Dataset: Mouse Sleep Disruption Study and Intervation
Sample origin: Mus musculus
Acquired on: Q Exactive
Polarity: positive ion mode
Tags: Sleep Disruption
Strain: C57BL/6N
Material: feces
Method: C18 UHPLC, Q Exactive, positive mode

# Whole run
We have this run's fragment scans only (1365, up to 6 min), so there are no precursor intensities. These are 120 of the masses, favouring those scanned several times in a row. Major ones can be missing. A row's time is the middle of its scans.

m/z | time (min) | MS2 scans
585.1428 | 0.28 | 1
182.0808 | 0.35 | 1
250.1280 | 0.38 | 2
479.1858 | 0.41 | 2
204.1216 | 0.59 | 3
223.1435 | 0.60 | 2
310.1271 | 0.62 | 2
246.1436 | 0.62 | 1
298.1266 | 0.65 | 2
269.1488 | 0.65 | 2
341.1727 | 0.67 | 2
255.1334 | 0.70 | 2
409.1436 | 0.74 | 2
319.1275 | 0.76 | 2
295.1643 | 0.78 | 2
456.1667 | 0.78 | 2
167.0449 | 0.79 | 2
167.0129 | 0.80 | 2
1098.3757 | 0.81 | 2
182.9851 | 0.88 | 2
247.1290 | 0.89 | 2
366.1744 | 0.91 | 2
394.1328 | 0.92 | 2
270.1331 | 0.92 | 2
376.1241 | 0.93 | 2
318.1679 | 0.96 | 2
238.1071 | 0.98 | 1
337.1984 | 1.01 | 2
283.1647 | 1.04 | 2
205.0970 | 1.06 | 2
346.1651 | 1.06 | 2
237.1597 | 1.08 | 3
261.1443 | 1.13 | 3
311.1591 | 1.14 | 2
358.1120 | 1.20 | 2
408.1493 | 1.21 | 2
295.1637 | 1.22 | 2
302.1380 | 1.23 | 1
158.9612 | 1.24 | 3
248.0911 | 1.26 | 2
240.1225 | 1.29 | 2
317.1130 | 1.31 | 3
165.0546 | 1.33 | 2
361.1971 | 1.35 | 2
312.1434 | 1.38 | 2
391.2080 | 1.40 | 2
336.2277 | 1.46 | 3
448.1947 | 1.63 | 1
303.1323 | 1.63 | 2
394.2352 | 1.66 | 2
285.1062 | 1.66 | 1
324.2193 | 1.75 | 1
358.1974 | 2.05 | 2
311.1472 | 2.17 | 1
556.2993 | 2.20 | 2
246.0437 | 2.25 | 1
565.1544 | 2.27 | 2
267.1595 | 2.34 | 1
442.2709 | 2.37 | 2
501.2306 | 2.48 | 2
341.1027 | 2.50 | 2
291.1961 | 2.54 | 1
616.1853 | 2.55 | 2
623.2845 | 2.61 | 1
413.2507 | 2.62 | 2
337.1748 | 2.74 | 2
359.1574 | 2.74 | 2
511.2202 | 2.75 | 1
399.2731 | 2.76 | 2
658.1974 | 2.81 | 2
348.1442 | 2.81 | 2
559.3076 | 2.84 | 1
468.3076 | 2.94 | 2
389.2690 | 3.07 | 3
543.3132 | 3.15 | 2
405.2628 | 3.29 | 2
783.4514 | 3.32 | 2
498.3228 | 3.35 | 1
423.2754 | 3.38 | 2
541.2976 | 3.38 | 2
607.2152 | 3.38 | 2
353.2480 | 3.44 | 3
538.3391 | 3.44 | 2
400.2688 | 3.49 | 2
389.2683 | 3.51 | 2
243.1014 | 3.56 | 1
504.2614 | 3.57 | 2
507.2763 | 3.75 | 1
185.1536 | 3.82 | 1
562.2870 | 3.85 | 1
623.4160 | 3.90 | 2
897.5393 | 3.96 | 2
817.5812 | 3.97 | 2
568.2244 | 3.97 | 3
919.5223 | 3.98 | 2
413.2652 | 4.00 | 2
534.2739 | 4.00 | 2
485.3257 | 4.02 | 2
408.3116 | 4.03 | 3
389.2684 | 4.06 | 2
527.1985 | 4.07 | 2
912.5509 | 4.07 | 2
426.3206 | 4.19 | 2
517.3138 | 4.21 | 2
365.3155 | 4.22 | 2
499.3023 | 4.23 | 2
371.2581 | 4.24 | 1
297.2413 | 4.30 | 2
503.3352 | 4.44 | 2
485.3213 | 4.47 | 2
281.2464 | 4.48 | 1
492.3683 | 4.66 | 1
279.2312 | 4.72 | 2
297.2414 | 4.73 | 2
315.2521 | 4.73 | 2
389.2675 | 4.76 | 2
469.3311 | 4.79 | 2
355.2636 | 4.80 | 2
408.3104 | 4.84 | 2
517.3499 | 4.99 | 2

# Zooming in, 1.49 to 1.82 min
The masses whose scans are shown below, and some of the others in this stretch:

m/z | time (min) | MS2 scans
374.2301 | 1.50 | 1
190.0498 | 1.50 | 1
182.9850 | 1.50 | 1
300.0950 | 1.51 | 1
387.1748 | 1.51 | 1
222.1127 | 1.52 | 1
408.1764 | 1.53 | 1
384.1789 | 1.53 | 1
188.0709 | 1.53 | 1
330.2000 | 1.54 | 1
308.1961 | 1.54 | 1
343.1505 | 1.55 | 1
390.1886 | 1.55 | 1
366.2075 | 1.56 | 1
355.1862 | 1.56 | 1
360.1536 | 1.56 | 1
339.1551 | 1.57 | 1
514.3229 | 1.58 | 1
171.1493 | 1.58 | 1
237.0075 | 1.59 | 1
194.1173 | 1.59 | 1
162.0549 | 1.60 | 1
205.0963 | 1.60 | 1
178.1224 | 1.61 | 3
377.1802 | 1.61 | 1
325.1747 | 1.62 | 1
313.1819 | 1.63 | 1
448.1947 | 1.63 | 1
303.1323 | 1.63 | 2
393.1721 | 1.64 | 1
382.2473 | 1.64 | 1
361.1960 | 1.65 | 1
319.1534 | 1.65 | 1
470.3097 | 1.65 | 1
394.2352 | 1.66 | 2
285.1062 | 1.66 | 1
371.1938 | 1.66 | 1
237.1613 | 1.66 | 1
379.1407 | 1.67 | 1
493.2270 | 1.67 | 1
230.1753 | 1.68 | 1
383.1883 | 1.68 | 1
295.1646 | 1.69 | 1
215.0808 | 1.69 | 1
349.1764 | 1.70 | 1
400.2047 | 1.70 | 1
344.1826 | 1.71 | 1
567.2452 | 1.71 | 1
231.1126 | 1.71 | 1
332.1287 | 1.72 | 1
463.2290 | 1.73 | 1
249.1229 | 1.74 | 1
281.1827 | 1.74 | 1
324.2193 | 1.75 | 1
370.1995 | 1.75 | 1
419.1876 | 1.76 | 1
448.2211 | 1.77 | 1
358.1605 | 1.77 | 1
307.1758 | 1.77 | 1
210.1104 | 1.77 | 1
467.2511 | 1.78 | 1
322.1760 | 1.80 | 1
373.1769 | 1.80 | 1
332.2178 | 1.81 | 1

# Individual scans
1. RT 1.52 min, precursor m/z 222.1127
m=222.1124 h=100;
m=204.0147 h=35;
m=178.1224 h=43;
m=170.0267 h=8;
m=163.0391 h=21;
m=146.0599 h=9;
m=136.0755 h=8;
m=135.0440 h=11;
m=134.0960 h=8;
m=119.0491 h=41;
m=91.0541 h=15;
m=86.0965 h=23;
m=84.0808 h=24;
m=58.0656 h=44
Ion formula probably C12H16NO3+. (p = 0.74).
Annotated peaks: 222.1124 = C12H16NO3+ precursor | 178.1224 = C11H16NO+ (CO2 lost) | 163.0391 = C9H7O3+ (C3H9N lost) | 146.0599 = C9H8NO+ (C3H8O2 lost) | 136.0755 = C8H10NO+ (C4H6O2 lost) | 135.0440 = C8H7O2+ (C4H9NO lost) | 134.0960 = C9H12N+ (C3H4O3 lost) | 119.0491 = C8H7O+ (C4H9NO2 lost) | 91.0541 = C7H7+ (C5H9NO3 lost) | 86.0965 = C5H12N+ (C7H4O3 lost) | 84.0808 = C5H10N+ (C7H6O3 lost) | 58.0656 = C3H8N+ (C9H8O3 lost)

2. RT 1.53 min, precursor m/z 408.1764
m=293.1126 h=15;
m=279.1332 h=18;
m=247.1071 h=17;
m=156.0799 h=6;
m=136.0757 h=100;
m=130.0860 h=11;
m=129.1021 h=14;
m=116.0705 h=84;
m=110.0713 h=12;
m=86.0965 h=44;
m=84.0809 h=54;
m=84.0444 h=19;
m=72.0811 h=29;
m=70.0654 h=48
Likely formula C19H25N3O7 ([M+H]+, ion C19H26N3O7+). (p = 0.95).
Possible structures for C19H25N3O7 [M+H]+ (probability): NC(CCC(=O)NC(Cc1ccc(O)cc1)C(=O)N1CCCC1C(=O)O)C(=O)O (in silico), p=0.13 | Tyr-Glu-Pro, NC(Cc1ccc(O)cc1)C(=O)NC(CCC(=O)O)C(=O)N1CCCC1C(=O)O, p=0.04 | something else, p=0.83
Annotated peaks: 293.1126 = C14H17N2O5+ (C5H9NO2 lost) | 279.1332 = C14H19N2O4+ (C5H7NO3 lost) | 247.1071 = C13H15N2O3+ (C6H11NO4 lost) | 156.0799 = C11H10N+ | 136.0757 = C8H10NO+ | 130.0860 = C6H12NO2+ | 129.1021 = C6H13N2O+ | 116.0705 = C5H10NO2+ | 110.0713 = C5H8N3+ | 86.0965 = C5H12N+ | 84.0809 = C5H10N+ | 84.0444 = C4H6NO+ | 72.0811 = C4H10N+ | 70.0654 = C4H8N+

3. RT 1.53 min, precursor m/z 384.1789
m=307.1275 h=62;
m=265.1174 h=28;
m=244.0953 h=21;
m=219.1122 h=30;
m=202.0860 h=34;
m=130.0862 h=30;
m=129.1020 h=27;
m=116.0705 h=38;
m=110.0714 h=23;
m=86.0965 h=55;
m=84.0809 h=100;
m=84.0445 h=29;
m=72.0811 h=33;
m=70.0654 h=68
Ion formula probably C17H26N3O7+. (p = 0.79).
Annotated peaks: 307.1275 = C15H19N2O5+ (C2H7NO2 lost) | 265.1174 = C13H17N2O4+ (C4H9NO3 lost) | 244.0953 = C14H14NO3+ | 219.1122 = C12H15N2O2+ (C5H11NO5 lost) | 202.0860 = C12H12NO2+ (C5H14N2O5 lost) | 130.0862 = C6H12NO2+ | 129.1020 = C6H13N2O+ | 116.0705 = C5H10NO2+ | 110.0714 = C5H8N3+ | 86.0965 = C5H12N+ | 84.0809 = C5H10N+ | 84.0445 = C4H6NO+ | 72.0811 = C4H10N+ | 70.0654 = C4H8N+

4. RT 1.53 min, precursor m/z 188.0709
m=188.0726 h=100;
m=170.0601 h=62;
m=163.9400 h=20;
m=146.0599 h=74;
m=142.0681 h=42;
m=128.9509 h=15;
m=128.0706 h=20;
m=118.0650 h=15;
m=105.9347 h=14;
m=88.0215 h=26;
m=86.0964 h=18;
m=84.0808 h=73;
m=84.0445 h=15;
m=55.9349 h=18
Composition C8H14NO2S+; not identified further. May be an in-source fragment.

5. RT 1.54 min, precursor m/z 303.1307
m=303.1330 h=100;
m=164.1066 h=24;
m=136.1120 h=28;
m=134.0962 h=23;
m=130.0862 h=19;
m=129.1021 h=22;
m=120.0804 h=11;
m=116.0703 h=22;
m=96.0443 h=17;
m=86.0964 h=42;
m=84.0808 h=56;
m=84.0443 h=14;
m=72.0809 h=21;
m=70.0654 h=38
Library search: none. Candidate ion formulas, none certain: C11H19N4O6+ 0.39. By mass alone: 136.1120 C9H14N+, 134.0962 C9H12N+, 120.0804 C8H10N+, 116.0703 C5H10NO2+, 86.0964 C5H12N+, 84.0808 C5H10N+, 84.0443 C4H6NO+, 72.0809 C4H10N+, 70.0654 C4H8N+.

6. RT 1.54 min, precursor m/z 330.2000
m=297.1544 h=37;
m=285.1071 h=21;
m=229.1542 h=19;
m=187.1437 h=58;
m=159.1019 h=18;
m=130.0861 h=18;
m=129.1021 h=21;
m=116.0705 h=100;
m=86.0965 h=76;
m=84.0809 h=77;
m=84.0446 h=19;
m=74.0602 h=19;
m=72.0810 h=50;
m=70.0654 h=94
Likely formula C15H27N3O5 ([M+H]+, ion C15H28N3O5+). (p = 0.97).
Possible structures for C15H27N3O5 [M+H]+ (probability): Thr-Ile-Pro, CCC(C)C(NC(=O)C(N)C(C)O)C(=O)N1CCCC1C(=O)O, p=0.10 | Thr-Leu-Pro, CC(C)CC(NC(=O)C(N)C(C)O)C(=O)N1CCCC1C(=O)O, p=0.07 | something else, p=0.83
Annotated peaks: 229.1542 = C11H21N2O3+ (C4H7NO2 lost) | 187.1437 = C9H19N2O2+ (C6H9NO3 lost) | 159.1019 = C8H15O3+ (C7H13N3O2 lost) | 130.0861 = C6H12NO2+ | 129.1021 = C6H13N2O+ | 116.0705 = C5H10NO2+ | 86.0965 = C5H12N+ | 84.0809 = C5H10N+ | 84.0446 = C4H6NO+ | 74.0602 = C3H8NO+ | 72.0810 = C4H10N+ | 70.0654 = C4H8N+

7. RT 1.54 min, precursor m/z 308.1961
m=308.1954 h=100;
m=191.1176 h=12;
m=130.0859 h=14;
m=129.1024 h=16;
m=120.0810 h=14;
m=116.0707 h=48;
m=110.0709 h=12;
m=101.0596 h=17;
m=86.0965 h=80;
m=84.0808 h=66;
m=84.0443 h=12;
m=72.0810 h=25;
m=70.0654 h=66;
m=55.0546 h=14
Ion formula probably C16H26N3O3+. (p = 0.75).
Annotated peaks: 308.1954 = C16H26N3O3+ precursor | 191.1176 = C11H15N2O+ (C5H11NO2 lost) | 130.0859 = C6H12NO2+ (C10H14N2O lost) | 129.1024 = C6H13N2O+ (C10H13NO2 lost) | 120.0810 = C8H10N+ (C8H16N2O3 lost) | 116.0707 = C5H10NO2+ (C11H16N2O lost) | 110.0709 = C5H8N3+ (C11H18O3 lost) | 101.0596 = C5H9O2+ | 86.0965 = C5H12N+ | 84.0808 = C5H10N+ | 84.0443 = C4H6NO+ | 72.0810 = C4H10N+ | 70.0654 = C4H8N+ | 55.0546 = C4H7+

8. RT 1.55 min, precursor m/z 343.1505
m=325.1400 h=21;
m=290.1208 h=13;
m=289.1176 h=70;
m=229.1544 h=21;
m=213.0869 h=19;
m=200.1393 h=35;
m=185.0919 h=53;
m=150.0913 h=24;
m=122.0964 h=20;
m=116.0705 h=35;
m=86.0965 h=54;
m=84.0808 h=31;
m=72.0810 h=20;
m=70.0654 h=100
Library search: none. Formula: undetermined. Losses from the precursor: H2O to 325.1400, 3 H2O to 289.1176. By mass alone: 122.0964 C8H12N+, 116.0705 C5H10NO2+, 86.0965 C5H12N+, 84.0808 C5H10N+, 72.0810 C4H10N+, 70.0654 C4H8N+.

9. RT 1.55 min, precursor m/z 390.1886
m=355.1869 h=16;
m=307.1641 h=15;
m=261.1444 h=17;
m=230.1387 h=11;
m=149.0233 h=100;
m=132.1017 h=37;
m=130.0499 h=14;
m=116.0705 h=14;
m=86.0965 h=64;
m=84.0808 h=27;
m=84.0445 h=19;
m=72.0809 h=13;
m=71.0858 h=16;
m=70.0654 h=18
[M+H]+ of C16H27N3O8; a weak lead is Leu-Glu-Glu, CC(C)CC(N)C(=O)NC(CCC(=O)O)C(=O)NC(CCC(=O)O)C(=O)O or something close to it. (p = 0.51).
Possible structures for C16H27N3O8 [M+H]+ (probability): Leu-Glu-Glu, CC(C)CC(N)C(=O)NC(CCC(=O)O)C(=O)NC(CCC(=O)O)C(=O)O, p=0.10 | Glu-Leu-Glu, CC(C)CC(NC(=O)C(N)CCC(=O)O)C(=O)NC(CCC(=O)O)C(=O)O, p=0.03 | Ile-Glu-Glu, CCC(C)C(N)C(=O)NC(CCC(=O)O)C(=O)NC(CCC(=O)O)C(=O)O, p=0.03 | something else, p=0.84
Annotated peaks: 261.1444 = C11H21N2O5+ (C5H7NO3 lost) | 230.1387 = C11H20NO4+ (C5H8N2O4 lost) | 149.0233 = C8H5O3+ | 132.1017 = C6H14NO2+ | 130.0499 = C5H8NO3+ | 116.0705 = C5H10NO2+ | 86.0965 = C5H12N+ | 84.0808 = C5H10N+ | 84.0445 = C4H6NO+ | 72.0809 = C4H10N+ | 71.0858 = C5H11+ | 70.0654 = C4H8N+

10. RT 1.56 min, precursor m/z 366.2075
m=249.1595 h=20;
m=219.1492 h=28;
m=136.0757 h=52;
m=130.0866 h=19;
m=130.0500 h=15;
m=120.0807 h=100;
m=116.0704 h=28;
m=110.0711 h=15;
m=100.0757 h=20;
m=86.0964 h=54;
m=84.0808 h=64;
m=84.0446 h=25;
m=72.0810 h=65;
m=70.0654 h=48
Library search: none. Candidate ion formulas, none certain: C15H32N3O5S+ 0.19. By mass alone: 130.0866 C6H12NO2+, 130.0500 C5H8NO3+, 120.0807 C8H10N+, 116.0704 C5H10NO2+, 86.0964 C5H12N+, 84.0808 C5H10N+, 84.0446 C4H6NO+, 72.0810 C4H10N+, 70.0654 C4H8N+.

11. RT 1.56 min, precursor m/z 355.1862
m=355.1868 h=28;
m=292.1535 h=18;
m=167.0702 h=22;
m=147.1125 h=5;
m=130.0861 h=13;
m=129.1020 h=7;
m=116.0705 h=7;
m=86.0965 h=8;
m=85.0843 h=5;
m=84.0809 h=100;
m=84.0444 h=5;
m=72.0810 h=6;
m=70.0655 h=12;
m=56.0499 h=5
Ion formula probably C17H27N2O6+. (p = 0.67).
Annotated peaks: 355.1868 = C17H27N2O6+ precursor | 292.1535 = C16H22NO4+ (CH5NO2 lost) | 167.0702 = C9H11O3+ (C8H16N2O3 lost) | 147.1125 = C6H15N2O2+ | 130.0861 = C6H12NO2+ | 129.1020 = C6H13N2O+ | 116.0705 = C5H10NO2+ | 86.0965 = C5H12N+ | 84.0809 = C5H10N+ | 84.0444 = C4H6NO+ | 72.0810 = C4H10N+ | 70.0655 = C4H8N+ | 56.0499 = C3H6N+

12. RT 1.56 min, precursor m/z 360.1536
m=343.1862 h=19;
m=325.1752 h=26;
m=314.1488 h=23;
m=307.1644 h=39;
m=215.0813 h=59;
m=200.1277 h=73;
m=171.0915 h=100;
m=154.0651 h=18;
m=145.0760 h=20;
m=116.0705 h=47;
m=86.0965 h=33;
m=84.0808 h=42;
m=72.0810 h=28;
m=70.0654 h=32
Likely formula C18H21N3O5 ([M+H]+, ion C18H22N3O5+). (p = 0.88).
Possible structures for C18H21N3O5 [M+H]+ (probability): CC(C)C(NC(=O)C1Cc2c([nH]c3ccccc23)C(C(=O)O)N1)C(=O)O (in silico), p=0.10 | something else, p=0.90
Annotated peaks: 314.1488 = C17H20N3O3+ (CH2O2 lost) | 215.0813 = C12H11N2O2+ (C6H11NO3 lost) | 200.1277 = C10H18NO3+ (C8H4N2O2 lost) | 171.0915 = C11H11N2+ (C7H11NO5 lost) | 154.0651 = C11H8N+ | 145.0760 = C9H9N2+ | 116.0705 = C5H10NO2+ | 86.0965 = C5H12N+ | 84.0808 = C5H10N+ | 72.0810 = C4H10N+ | 70.0654 = C4H8N+

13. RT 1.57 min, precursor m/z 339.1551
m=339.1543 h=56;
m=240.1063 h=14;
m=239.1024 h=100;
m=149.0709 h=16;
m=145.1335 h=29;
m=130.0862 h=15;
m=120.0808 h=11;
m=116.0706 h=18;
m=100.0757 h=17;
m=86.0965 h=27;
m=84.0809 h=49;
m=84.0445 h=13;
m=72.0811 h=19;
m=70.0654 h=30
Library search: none. Candidate ion formulas, none certain: C16H23N2O6+ 0.75. If right, neutral C16H22N2O6, [M+H]+. Under C16H23N2O6+: fragment formulas: 239.1024 C11H15N2O4+, 149.0709 C8H9N2O+, 145.1335 C7H17N2O+, 130.0862 C6H12NO2+, 120.0808 C8H10N+, 116.0706 C5H10NO2+, 100.0757 C5H10NO+, 86.0965 C5H12N+, 84.0809 C5H10N+, 84.0445 C4H6NO+, 72.0811 C4H10N+, 70.0654 C4H8N+.

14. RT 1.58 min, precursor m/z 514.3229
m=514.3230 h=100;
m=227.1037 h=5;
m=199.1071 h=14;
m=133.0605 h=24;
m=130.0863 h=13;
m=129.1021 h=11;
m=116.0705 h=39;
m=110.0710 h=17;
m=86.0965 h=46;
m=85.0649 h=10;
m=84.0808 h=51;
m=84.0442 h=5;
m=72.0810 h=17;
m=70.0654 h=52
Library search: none. Candidate ion formulas, none certain: C24H44N5O7+ 0.08. By mass alone: 116.0705 C5H10NO2+, 110.0710 C5H8N3+, 86.0965 C5H12N+, 84.0808 C5H10N+, 84.0442 C4H6NO+, 72.0810 C4H10N+, 70.0654 C4H8N+.

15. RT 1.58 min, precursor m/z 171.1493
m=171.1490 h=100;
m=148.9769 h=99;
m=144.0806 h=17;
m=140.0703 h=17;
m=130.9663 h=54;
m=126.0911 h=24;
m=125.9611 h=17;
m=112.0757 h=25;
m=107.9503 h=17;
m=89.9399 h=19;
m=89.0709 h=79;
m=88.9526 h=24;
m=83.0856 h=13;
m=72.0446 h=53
Likely formula C9H18N2O ([M+H]+, ion C9H19N2O+).

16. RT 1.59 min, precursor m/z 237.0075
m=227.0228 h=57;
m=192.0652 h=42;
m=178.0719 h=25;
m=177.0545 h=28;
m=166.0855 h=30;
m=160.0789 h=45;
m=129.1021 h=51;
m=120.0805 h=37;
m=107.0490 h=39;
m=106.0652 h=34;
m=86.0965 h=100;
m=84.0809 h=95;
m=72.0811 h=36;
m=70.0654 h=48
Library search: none. Formula: undetermined.

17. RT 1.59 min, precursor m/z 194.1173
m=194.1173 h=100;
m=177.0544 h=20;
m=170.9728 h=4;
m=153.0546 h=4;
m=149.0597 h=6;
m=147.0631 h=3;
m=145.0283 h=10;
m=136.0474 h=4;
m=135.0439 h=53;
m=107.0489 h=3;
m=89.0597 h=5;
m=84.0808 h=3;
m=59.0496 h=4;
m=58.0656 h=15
Ion formula probably C11H16NO2+. (p = 0.79).
Possible structures for C11H16NO2 [M]+ (probability): (4-carboxyphenyl)methyl-trimethylazanium, C[N+](C)(C)Cc1ccc(C(=O)O)cc1, p=0.16 | something else, p=0.84
Annotated peaks: 194.1173 = C11H16NO2+ precursor | 149.0597 = C9H9O2+ (C2H7N lost) | 135.0439 = C8H7O2+ (C3H9N lost) | 107.0489 = C7H7O+ (C4H9NO lost) | 84.0808 = C5H10N+ (C6H6O2 lost) | 59.0496 = C3H7O+ (C8H9NO lost) | 58.0656 = C3H8N+ (C8H8O2 lost)

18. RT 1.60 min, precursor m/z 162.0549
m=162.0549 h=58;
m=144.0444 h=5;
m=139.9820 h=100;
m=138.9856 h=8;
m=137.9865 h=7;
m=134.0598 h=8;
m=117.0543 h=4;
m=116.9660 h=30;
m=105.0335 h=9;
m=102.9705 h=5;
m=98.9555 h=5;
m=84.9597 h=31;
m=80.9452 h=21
Probably not a sample metabolite as such: magnesium adduct ion, MgC3H12N3OS+. (p = 0.56)

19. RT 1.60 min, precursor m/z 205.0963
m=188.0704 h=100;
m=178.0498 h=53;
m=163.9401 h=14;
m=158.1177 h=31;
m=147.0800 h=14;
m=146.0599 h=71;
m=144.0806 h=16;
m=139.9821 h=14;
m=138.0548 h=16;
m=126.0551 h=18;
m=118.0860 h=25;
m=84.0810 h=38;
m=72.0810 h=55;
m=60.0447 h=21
[M+H]+ of C11H12N2O2, probably Tryptophan, NC(Cc1c[nH]c2ccccc12)C(=O)O. (p = 0.80).
Possible structures for C11H12N2O2 [M+H]+ (probability): Tryptophan, NC(Cc1c[nH]c2ccccc12)C(=O)O, p=0.80 | something else, p=0.20
Annotated peaks: 188.0704 = C11H10NO2+ (NH3 lost) | 147.0800 = C10H11O+ (CH2N2O lost) | 146.0599 = C9H8NO+ (C2H5NO lost) | 144.0806 = C10H10N+ (CH3NO2 lost) | 138.0548 = C7H8NO2+ (C4H5N lost) | 126.0551 = C6H8NO2+ (C5H5N lost) | 84.0810 = C5H10N+ (C6H3NO2 lost) | 60.0447 = C2H6NO+ (C9H7NO lost)

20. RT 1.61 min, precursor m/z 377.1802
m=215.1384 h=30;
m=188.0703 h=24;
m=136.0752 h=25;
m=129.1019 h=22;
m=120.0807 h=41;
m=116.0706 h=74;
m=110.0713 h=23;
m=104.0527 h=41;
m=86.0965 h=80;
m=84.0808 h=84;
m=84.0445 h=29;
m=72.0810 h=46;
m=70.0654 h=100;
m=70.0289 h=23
Ion formula probably C18H25N4O5+. This ion alone may not settle the call. (p = 0.59).
Annotated peaks: 215.1384 = C10H19N2O3+ (C8H6N2O2 lost) | 188.0703 = C11H10NO2+ (C7H15N3O3 lost) | 136.0752 = C8H10NO+ | 129.1019 = C6H13N2O+ | 120.0807 = C8H10N+ | 116.0706 = C5H10NO2+ | 110.0713 = C5H8N3+ | 86.0965 = C5H12N+ | 84.0808 = C5H10N+ | 84.0445 = C4H6NO+ | 72.0810 = C4H10N+ | 70.0654 = C4H8N+ | 70.0289 = C3H4NO+

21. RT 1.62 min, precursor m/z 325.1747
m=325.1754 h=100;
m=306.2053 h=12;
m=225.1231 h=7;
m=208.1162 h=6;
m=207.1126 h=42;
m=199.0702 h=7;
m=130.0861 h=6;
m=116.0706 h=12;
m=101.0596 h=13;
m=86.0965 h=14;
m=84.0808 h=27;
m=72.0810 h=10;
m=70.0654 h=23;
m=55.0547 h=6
Composition C16H25N2O5+; not identified further. A better scan would help confirm this. (p = 0.92).
Annotated peaks: 325.1754 = C16H25N2O5+ precursor | 225.1231 = C11H17N2O3+ (C5H8O2 lost) | 207.1126 = C11H15N2O2+ (C5H10O3 lost) | 199.0702 = C8H11N2O4+ (C8H14O lost) | 130.0861 = C6H12NO2+ (C10H13NO3 lost) | 116.0706 = C5H10NO2+ | 101.0596 = C5H9O2+ | 86.0965 = C5H12N+ | 84.0808 = C5H10N+ | 72.0810 = C4H10N+ | 70.0654 = C4H8N+ | 55.0547 = C4H7+

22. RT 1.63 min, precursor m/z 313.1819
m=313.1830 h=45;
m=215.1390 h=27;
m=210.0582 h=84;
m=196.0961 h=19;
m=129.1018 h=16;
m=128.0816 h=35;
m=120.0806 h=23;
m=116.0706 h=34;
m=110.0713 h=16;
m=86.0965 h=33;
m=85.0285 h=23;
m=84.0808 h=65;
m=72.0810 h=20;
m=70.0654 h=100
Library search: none. Formula: undetermined. By mass alone: 128.0816 C5H10N3O+, 86.0965 C5H12N+, 85.0285 C4H5O2+, 84.0808 C5H10N+, 72.0810 C4H10N+, 70.0654 C4H8N+.

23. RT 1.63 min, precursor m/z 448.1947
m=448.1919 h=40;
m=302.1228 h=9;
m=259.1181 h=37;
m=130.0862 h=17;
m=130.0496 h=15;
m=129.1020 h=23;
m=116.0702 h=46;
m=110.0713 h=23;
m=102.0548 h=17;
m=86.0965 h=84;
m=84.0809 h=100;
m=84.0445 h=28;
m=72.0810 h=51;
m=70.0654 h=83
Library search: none. Formula: undetermined. By mass alone: 130.0496 C5H8NO3+, 116.0702 C5H10NO2+, 102.0548 C4H8NO2+, 86.0965 C5H12N+, 84.0809 C5H10N+, 84.0445 C4H6NO+, 72.0810 C4H10N+, 70.0654 C4H8N+.

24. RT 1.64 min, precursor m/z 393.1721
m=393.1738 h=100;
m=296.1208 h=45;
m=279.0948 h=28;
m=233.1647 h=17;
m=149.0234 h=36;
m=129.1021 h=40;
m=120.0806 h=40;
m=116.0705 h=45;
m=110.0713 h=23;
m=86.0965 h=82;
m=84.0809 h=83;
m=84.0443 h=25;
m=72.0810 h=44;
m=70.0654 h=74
Ion formula probably C16H26N4NaO6+. (p = 0.54).
Annotated peaks: 393.1738 = C16H26N4NaO6+ precursor | 296.1208 = C11H19N3NaO5+ (C5H7NO lost) | 279.0948 = C11H16N2NaO5+ (C5H10N2O lost) | 233.1647 = C14H21N2O+ (C2H5N2NaO5 lost) | 149.0234 = C8H5O3+ | 129.1021 = C6H13N2O+ | 120.0806 = C8H10N+ | 116.0705 = C5H10NO2+ | 110.0713 = C5H8N3+ | 86.0965 = C5H12N+ | 84.0809 = C5H10N+ | 84.0443 = C4H6NO+ | 72.0810 = C4H10N+ | 70.0654 = C4H8N+

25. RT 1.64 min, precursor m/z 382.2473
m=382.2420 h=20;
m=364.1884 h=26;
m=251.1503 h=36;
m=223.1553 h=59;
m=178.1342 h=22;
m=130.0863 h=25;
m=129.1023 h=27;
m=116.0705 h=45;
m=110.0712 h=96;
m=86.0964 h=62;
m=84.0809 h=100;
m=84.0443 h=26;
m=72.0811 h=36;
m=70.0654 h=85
Ion formula probably C18H32N5O4+. (p = 0.73).
Possible structures for C18H31N5O4 [M+H]+ (probability): CC(C)CC(N)C(=O)NC(Cc1cnc[nH]1)C(=O)NC(CC(C)C)C(=O)O, p=0.15 | CC(C)CC(NC(=O)C(CC(C)C)NC(=O)C(N)Cc1cnc[nH]1)C(=O)O, p=0.06 | CCC(C)C(NC(=O)C(Cc1cnc[nH]1)NC(=O)C(N)CC(C)C)C(=O)O, p=0.03 | CCC(C)C(NC(=O)C(N)Cc1cnc[nH]1)C(=O)NC(CC(C)C)C(=O)O, p=0.03 | something else, p=0.73
Annotated peaks: 382.2420 = C18H32N5O4+ precursor | 251.1503 = C12H19N4O2+ (C6H13NO2 lost) | 223.1553 = C11H19N4O+ (C7H13NO3 lost) | 178.1342 = C10H16N3+ | 130.0863 = C6H12NO2+ | 129.1023 = C6H13N2O+ | 116.0705 = C5H10NO2+ | 110.0712 = C5H8N3+ | 86.0964 = C5H12N+ | 84.0809 = C5H10N+ | 84.0443 = C4H6NO+ | 72.0811 = C4H10N+ | 70.0654 = C4H8N+

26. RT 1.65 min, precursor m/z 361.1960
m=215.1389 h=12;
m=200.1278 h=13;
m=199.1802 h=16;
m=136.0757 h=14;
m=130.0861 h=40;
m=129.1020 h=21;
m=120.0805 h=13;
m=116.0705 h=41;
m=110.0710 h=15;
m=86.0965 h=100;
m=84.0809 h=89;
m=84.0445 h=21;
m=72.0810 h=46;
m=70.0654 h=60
Likely formula C16H28N2O7 ([M+H]+, ion C16H29N2O7+). (p = 0.82). Likely class: Carboxylic acids and derivatives. A better scan would help confirm this.
Annotated peaks: 215.1389 = C10H19N2O3+ (C6H10O4 lost) | 200.1278 = C10H18NO3+ (C6H11NO4 lost) | 199.1802 = C11H23N2O+ (C5H6O6 lost) | 136.0757 = C8H10NO+ | 130.0861 = C6H12NO2+ | 129.1020 = C6H13N2O+ | 120.0805 = C8H10N+ | 116.0705 = C5H10NO2+ | 86.0965 = C5H12N+ | 84.0809 = C5H10N+ | 84.0445 = C4H6NO+ | 72.0810 = C4H10N+ | 70.0654 = C4H8N+

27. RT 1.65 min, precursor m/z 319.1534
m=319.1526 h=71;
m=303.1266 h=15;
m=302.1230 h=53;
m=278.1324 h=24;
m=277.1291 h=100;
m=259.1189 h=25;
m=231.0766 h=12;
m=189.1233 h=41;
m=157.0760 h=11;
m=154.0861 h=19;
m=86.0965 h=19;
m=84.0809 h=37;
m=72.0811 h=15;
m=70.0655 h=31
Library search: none. Formula: undetermined. By mass alone: 157.0760 C10H9N2+, 86.0965 C5H12N+, 84.0809 C5H10N+, 72.0811 C4H10N+, 70.0655 C4H8N+.

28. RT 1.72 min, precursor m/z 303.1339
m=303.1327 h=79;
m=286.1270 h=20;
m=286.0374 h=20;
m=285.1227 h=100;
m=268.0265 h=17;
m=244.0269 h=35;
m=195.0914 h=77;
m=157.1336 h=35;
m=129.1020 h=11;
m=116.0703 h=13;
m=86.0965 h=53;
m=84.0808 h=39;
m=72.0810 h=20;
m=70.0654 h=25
[M+H]+ of C16H18N2O4; best candidate, uncertain: Aspergillspin B, OCC(O)C(O)CC(O)c1nccc2c1[nH]c1ccccc12. A better scan would help confirm this. (p = 0.63).
Possible structures for C16H18N2O4 [M+H]+ (probability): Aspergillspin B, OCC(O)C(O)CC(O)c1nccc2c1[nH]c1ccccc12, p=0.63 | something else, p=0.37
Annotated peaks: 303.1327 = C16H19N2O4+ precursor | 285.1227 = C16H17N2O3+ (H2O lost) | 195.0914 = C13H11N2+ (C3H8O4 lost) | 129.1020 = C6H13N2O+ (C10H6O3 lost) | 116.0703 = C5H10NO2+ (C11H9NO2 lost) | 86.0965 = C5H12N+ | 84.0808 = C5H10N+ | 72.0810 = C4H10N+ | 70.0654 = C4H8N+

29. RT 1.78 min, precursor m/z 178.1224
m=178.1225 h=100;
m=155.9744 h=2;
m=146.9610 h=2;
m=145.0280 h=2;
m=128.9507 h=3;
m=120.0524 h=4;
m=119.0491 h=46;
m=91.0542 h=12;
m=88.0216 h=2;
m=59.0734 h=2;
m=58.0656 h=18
Composition C11H16NO+; not identified further. (p = 1.00).
Possible structures for C11H16NO [M]+ (probability): (3-formylphenyl)methyl-trimethylazanium, C[N+](C)(C)Cc1cccc(C=O)c1, p=0.34 | (2-formylphenyl)methyl-trimethylazanium, C[N+](C)(C)Cc1ccccc1C=O, p=0.27 | trimethyl(phenacyl)azanium, C[N+](C)(C)CC(=O)c1ccccc1, p=0.16 | (4-formylphenyl)methyl-trimethylazanium, C[N+](C)(C)Cc1ccc(C=O)cc1, p=0.04 | something else, p=0.19
Annotated peaks: 178.1225 = C11H16NO+ precursor | 119.0491 = C8H7O+ (C3H9N lost) | 91.0542 = C7H7+ (C4H9NO lost) | 58.0656 = C3H8N+ (C8H8O lost)

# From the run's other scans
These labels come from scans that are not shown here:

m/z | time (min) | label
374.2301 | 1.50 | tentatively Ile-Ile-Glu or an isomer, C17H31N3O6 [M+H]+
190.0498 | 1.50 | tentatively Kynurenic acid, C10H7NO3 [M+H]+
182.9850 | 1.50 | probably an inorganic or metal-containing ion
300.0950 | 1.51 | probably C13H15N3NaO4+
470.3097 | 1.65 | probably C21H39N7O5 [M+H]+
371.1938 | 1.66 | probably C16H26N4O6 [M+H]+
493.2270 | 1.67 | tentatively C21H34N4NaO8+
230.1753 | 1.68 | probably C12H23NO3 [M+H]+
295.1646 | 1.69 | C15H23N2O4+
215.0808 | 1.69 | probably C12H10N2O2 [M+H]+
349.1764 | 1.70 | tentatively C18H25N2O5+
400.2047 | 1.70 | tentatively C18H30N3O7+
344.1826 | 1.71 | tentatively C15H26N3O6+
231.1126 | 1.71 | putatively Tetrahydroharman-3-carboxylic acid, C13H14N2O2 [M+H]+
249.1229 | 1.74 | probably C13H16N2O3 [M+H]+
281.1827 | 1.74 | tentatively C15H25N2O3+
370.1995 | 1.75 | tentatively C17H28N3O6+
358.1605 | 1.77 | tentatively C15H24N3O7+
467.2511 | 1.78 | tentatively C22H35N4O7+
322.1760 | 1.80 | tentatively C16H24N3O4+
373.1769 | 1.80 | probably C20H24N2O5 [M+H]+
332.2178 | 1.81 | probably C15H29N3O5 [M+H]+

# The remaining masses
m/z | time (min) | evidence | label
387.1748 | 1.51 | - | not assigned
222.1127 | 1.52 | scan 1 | tentatively C12H16NO3+
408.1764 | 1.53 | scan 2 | probably C19H25N3O7 [M+H]+
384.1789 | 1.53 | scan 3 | tentatively C17H26N3O7+
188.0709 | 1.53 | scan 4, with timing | probably C8H14NO2S+, though it may just be [M+H-NH3]+ of the molecule that gives 205.0963 (likely Tryptophan)
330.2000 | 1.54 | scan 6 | probably C15H27N3O5 [M+H]+
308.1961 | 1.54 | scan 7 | tentatively C16H26N3O3+
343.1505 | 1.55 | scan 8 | not assigned
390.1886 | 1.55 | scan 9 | tentatively Leu-Glu-Glu or an isomer, C16H27N3O8 [M+H]+
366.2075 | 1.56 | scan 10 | not assigned
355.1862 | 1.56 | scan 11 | tentatively C17H27N2O6+
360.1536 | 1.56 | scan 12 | probably C18H21N3O5 [M+H]+
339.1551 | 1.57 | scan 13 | not assigned
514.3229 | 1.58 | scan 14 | not assigned
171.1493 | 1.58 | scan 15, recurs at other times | probably C9H18N2O [M+H]+ (perhaps background, or a peak's tail)
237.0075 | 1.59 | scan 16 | not assigned
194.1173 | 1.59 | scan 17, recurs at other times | tentatively C11H16NO2+ (perhaps background, or a peak's tail)
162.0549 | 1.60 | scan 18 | probably a magnesium adduct ion
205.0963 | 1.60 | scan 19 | likely Tryptophan, C11H12N2O2 [M+H]+
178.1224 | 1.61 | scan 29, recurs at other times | C11H16NO+ (perhaps background, or a peak's tail)
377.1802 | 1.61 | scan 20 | tentatively C18H25N4O5+
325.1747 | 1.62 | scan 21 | probably C16H25N2O5+
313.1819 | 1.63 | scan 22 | not assigned
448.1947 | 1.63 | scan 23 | not assigned
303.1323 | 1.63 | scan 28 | tentatively Aspergillspin B, C16H18N2O4 [M+H]+
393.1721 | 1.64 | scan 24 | tentatively C16H26N4NaO6+
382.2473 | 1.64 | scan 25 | tentatively C18H32N5O4+
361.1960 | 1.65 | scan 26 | probably C16H28N2O7 [M+H]+
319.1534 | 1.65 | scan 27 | not assigned
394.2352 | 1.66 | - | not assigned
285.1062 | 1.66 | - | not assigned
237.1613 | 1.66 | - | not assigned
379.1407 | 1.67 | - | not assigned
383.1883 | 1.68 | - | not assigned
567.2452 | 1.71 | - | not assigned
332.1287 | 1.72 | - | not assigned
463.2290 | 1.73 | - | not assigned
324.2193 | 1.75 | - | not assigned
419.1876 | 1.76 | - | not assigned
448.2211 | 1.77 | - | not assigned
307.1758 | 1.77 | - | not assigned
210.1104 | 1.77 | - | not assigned